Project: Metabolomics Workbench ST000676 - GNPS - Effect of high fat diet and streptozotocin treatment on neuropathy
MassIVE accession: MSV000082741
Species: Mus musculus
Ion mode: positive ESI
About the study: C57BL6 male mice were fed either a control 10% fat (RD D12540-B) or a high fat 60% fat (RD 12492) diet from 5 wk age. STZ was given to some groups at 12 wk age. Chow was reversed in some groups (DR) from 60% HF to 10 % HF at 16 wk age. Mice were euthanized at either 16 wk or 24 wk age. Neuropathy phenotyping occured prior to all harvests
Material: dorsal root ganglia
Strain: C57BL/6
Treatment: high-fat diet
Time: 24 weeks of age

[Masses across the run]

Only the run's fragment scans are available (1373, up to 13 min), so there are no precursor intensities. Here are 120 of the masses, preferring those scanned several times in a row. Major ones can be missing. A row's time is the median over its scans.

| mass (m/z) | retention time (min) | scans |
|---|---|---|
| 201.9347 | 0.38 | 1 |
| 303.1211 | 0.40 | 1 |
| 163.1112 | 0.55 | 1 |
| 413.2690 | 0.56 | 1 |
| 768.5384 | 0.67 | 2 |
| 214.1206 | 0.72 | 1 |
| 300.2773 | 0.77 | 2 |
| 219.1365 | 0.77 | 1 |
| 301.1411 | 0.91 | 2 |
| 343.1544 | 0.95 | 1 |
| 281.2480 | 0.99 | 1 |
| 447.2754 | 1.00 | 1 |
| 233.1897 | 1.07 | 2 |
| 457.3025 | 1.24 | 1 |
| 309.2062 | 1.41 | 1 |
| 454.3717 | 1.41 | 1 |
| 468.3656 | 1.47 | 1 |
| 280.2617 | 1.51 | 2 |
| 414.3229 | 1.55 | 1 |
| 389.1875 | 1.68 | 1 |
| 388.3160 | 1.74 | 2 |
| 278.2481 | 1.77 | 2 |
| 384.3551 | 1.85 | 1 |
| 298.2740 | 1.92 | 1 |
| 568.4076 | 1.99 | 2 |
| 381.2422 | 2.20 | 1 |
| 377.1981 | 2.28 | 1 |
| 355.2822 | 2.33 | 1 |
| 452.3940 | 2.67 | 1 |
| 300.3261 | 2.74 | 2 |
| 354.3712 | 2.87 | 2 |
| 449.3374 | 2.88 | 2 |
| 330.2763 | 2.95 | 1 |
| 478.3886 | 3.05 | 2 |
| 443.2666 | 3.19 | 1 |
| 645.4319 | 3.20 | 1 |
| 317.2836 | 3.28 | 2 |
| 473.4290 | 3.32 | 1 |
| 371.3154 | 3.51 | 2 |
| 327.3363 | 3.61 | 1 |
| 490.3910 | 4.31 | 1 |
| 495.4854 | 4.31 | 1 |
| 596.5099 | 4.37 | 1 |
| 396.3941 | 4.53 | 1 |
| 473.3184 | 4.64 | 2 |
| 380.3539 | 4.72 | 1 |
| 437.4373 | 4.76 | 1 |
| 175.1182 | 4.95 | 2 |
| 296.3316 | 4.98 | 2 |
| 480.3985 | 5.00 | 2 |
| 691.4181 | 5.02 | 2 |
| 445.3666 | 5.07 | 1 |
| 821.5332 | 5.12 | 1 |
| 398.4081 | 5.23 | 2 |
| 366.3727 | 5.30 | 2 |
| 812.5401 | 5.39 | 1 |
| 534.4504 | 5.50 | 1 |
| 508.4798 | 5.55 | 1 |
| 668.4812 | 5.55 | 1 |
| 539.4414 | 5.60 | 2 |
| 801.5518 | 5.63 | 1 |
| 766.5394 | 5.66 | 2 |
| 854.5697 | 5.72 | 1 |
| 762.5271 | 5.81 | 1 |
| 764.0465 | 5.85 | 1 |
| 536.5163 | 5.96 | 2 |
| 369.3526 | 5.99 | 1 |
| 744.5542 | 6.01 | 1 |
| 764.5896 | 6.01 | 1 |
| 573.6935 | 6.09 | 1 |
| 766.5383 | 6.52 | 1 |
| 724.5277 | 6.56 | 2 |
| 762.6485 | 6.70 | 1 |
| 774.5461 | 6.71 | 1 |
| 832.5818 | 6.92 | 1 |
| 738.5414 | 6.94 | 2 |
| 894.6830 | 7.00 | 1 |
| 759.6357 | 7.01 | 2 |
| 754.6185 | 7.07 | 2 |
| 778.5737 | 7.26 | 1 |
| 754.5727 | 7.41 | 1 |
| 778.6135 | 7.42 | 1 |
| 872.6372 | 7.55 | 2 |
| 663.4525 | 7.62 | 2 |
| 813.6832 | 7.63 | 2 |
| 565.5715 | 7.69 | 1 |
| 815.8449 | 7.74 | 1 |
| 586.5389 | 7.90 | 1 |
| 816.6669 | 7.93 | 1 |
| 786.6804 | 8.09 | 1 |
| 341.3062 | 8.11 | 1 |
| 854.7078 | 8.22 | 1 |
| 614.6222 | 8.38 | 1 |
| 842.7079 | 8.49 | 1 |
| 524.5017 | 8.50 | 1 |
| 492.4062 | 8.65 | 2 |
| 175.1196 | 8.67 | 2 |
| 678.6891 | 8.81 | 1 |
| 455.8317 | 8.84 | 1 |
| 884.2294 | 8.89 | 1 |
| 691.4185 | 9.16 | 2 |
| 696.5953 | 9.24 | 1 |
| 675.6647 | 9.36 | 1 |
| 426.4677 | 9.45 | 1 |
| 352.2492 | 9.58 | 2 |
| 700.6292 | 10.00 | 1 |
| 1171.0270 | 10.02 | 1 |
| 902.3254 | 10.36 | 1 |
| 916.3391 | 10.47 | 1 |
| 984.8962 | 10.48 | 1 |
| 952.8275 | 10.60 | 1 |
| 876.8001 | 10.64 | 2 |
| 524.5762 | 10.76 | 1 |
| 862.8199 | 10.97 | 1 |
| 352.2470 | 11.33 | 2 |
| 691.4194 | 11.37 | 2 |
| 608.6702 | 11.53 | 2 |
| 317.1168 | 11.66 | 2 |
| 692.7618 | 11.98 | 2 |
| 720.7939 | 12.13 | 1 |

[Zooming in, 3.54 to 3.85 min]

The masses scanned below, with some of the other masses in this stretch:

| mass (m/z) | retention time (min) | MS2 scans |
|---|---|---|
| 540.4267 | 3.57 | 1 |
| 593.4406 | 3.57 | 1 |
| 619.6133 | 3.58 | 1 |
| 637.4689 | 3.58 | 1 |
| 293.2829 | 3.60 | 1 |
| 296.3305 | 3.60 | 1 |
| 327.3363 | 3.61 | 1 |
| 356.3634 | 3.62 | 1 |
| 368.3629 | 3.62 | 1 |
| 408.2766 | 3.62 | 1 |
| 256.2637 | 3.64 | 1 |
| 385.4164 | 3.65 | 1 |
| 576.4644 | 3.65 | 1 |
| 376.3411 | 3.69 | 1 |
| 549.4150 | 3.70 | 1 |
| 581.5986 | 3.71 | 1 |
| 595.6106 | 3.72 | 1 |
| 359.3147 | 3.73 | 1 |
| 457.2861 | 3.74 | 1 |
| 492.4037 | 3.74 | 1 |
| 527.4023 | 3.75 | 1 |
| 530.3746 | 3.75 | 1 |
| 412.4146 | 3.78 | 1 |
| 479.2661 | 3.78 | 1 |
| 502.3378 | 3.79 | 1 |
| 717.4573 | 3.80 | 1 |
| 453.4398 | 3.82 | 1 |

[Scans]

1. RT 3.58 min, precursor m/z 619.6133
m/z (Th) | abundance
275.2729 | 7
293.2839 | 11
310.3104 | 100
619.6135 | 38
The ion is C40H79N2O2+. Estimated probability 0.95.
Peak formulas, by exact mass:
275.2729 C20H35+
293.2839 C20H37O+
310.3104 C20H40NO+
619.6135 C40H79N2O2+ (precursor)

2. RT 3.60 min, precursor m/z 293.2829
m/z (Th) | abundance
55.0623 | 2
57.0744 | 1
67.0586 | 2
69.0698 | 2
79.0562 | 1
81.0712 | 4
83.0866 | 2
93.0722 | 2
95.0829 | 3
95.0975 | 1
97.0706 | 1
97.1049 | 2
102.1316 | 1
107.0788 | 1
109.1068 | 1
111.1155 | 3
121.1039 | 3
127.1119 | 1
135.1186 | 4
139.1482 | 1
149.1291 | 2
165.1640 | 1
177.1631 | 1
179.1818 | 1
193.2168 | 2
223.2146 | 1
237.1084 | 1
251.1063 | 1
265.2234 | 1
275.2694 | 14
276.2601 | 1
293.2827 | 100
Ion formula probably C20H37O+.

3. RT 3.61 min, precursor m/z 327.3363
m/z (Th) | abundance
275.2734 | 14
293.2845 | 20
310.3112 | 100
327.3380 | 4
Ion C20H43N2O+, likely [M+H]+ of C20H42N2O; structure open. Estimated probability 0.87.
Peak formulas, by exact mass:
310.3112 C20H40NO+ (NH3 lost)
327.3380 C20H43N2O+ (precursor)

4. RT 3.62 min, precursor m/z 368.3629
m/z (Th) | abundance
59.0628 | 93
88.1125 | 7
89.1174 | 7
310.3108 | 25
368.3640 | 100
The ion is C22H46N3O+. Another ion of the same compound would help confirm this.

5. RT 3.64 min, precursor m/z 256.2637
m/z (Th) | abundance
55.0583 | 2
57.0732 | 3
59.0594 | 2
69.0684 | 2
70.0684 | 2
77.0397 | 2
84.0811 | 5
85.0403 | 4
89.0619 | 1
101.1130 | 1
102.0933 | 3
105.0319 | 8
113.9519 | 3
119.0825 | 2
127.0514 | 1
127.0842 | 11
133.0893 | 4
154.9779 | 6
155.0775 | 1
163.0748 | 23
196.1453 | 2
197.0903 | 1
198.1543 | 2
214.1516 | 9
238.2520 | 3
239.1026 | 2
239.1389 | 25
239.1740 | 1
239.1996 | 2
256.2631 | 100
Ion formula probably C16H34NO+.

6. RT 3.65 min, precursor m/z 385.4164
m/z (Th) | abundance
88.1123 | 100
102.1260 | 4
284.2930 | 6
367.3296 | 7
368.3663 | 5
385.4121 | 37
Small ions: 88.1123 C5H14N+. Candidate ion formulas, none certain: C24H53N2O+, score 0.14. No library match.

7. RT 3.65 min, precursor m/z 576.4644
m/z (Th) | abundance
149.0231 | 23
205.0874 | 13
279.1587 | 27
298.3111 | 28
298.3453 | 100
Candidate ion formulas, none certain: C32H66NO5S+, score 0.33. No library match.

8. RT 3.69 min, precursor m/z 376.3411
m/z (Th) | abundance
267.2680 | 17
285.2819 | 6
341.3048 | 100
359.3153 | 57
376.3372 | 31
Ion C21H46NO4+, likely [M+NH4]+ of C21H42O4; structure open. Estimated probability 1.00. Class: Glycerolipids.
Peak formulas, by exact mass:
267.2680 C18H35O+
341.3048 C21H41O3+ (H2O + NH3 lost)
359.3153 C21H43O4+ (NH3 lost)

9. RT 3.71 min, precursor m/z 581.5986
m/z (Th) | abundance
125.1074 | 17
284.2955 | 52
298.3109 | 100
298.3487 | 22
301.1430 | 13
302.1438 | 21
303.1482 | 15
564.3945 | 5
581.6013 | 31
Small ions: 125.1074 C7H13N2+. Candidate ion formulas, none certain: C37H77N2O2+, score 0.32. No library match.

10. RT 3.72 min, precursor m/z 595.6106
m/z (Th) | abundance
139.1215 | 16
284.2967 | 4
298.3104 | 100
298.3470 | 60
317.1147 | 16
The ion at 298.3104 would be the monomer if this is a proton-bound dimer. Candidate ion formulas, none certain: C38H79N2O2+, score 0.18. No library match.

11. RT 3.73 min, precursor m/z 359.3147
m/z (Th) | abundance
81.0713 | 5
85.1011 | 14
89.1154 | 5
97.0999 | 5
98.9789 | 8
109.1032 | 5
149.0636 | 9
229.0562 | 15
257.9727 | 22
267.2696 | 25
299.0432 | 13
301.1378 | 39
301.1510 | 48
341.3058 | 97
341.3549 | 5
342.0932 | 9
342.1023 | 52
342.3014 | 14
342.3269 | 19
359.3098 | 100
Comes out with scan 8, and together they fit one molecule, C21H42O4, as [M+NH4]+ there and [M+H]+ here. So this ion is probably C21H43O4+.

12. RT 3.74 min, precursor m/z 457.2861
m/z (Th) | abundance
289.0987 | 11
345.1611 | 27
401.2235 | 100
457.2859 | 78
Ion C28H42O3P+, likely [M+H]+ of C28H41O3P; structure open. Estimated probability 0.71.
Candidates for C28H41O3P [M+H]+, with the chance of each:
CC(C)(C)c1cc(C(C)(C)C)c2op(O)oc3c(C(C)(C)C)cc(C(C)(C)C)cc3c2c1 (0.27)
other (0.73)
Peak formulas, by exact mass:
289.0987 C16H18O3P+ (C12H24 lost)
345.1611 C20H26O3P+ (C8H16 lost)
401.2235 C24H34O3P+ (C4H8 lost)
457.2859 C28H42O3P+ (precursor)

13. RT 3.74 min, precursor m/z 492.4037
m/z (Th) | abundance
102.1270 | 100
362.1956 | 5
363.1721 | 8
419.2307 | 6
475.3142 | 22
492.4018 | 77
Ion formula probably C30H54NO4+. A better scan would help confirm this. Estimated probability 0.79.

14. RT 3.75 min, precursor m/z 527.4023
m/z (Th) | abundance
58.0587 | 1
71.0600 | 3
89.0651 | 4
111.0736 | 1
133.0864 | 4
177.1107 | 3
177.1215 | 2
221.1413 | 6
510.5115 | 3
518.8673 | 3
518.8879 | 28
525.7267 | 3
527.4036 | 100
Small ions: 133.0864 C6H13O3+, 71.0600 C3H7N2+. No formula scored well. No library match.

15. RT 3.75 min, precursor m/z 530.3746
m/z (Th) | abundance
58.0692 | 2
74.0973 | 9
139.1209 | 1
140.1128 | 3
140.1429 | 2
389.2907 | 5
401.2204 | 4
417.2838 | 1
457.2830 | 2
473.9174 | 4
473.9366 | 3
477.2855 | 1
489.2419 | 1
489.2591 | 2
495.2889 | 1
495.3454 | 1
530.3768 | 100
Small ions: 140.1429 C9H18N+, 74.0973 C4H12N+. No formula scored well. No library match.

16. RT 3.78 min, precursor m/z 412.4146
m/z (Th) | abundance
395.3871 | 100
Ion C26H54NO2+, likely [M+NH4]+ of C26H50O2; structure open. Estimated probability 0.81. Class: Fatty Acyls.
Peak formulas, by exact mass:
395.3871 C26H51O2+ (NH3 lost)

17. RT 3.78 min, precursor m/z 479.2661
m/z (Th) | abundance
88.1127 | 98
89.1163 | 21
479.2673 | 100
Appears at about the same time as scan 12, and together they fit one molecule, C28H41O3P, as [M+H]+ there and [M+Na]+ here. So this ion is probably C28H41NaO3P+.

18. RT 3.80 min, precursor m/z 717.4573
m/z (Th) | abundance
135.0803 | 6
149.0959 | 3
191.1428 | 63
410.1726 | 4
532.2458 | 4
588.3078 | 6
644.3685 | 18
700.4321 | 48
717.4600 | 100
[M+NH4]+ of C42H57N3O6; best candidate, uncertain: Antioxidant TH-1790, Cc1cc(C(C)(C)C)c(O)c(C)c1Cn1c(=O)n(Cc2c(C)cc(C(C)(C)C)c(O)c2C)c(=O)n(Cc2c(C)cc(C(C)(C)C)c(O)c2C)c1=O. Estimated probability 0.65. Class: Benzene and substituted derivatives.
Candidates for C42H57N3O6 [M+NH4]+, with the chance of each:
Antioxidant TH-1790, Cc1cc(C(C)(C)C)c(O)c(C)c1Cn1c(=O)n(Cc2c(C)cc(C(C)(C)C)c(O)c2C)c(=O)n(Cc2c(C)cc(C(C)(C)C)c(O)c2C)c1=O (0.65)
other (0.35)
Peak formulas, by exact mass:
135.0803 C9H11O+
149.0959 C10H13O+
191.1428 C13H19O+
532.2458 C30H34N3O6+ (C12H27N lost)
588.3078 C34H42N3O6+ (C8H19N lost)
644.3685 C38H50N3O6+ (C4H11N lost)
700.4321 C42H58N3O6+ (NH3 lost)
717.4600 C42H61N4O6+ (precursor)

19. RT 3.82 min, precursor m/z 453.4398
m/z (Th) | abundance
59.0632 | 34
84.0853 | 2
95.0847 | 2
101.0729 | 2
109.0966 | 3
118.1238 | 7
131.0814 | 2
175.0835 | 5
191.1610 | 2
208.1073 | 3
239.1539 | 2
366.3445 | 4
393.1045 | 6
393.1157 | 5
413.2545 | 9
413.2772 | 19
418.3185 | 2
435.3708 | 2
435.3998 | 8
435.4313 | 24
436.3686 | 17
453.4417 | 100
Ion formula probably C28H57N2O2+. Another ion of the same compound would help confirm this.

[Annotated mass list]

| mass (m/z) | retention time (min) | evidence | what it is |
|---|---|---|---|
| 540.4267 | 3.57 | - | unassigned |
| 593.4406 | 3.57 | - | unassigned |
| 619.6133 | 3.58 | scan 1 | C40H79N2O2+ |
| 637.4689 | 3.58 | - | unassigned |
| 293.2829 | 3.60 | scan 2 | tentatively C20H37O+ |
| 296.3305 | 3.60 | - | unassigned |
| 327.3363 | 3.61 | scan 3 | probably C20H42N2O [M+H]+ |
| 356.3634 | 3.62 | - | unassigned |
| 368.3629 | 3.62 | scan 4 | probably C22H46N3O+ |
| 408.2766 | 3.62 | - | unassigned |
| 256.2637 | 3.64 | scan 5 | tentatively C16H34NO+ |
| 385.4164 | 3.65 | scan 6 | unassigned |
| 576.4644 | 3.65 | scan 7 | unassigned |
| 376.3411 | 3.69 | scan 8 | probably C21H42O4 [M+NH4]+ |
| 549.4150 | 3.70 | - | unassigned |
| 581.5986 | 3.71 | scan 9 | unassigned |
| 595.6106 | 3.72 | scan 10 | unassigned |
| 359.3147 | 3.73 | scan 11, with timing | probably [M+H]+ of the molecule that gives 376.3411 (C21H42O4) |
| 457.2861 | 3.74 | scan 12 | probably C28H41O3P [M+H]+ |
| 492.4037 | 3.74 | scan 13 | tentatively C30H54NO4+ |
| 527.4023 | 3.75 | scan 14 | unassigned |
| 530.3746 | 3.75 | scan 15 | unassigned |
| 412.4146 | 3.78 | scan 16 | probably C26H50O2 [M+NH4]+ |
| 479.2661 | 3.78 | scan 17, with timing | probably [M+Na]+ of the molecule that gives 457.2861 (C28H41O3P) |
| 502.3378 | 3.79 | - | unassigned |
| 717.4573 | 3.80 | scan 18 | tentatively Antioxidant TH-1790, C42H57N3O6 [M+NH4]+, usually a lab contaminant |
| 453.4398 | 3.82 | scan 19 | tentatively C28H57N2O2+ |

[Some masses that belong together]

- At 3.69 min, 2 masses probably come from one molecule, C21H42O4: 376.3411 [M+NH4]+ and 359.3147 [M+H]+.
- At 3.74 min, 2 masses probably come from one molecule, C28H41O3P: 457.2861 [M+H]+ and 479.2661 [M+Na]+.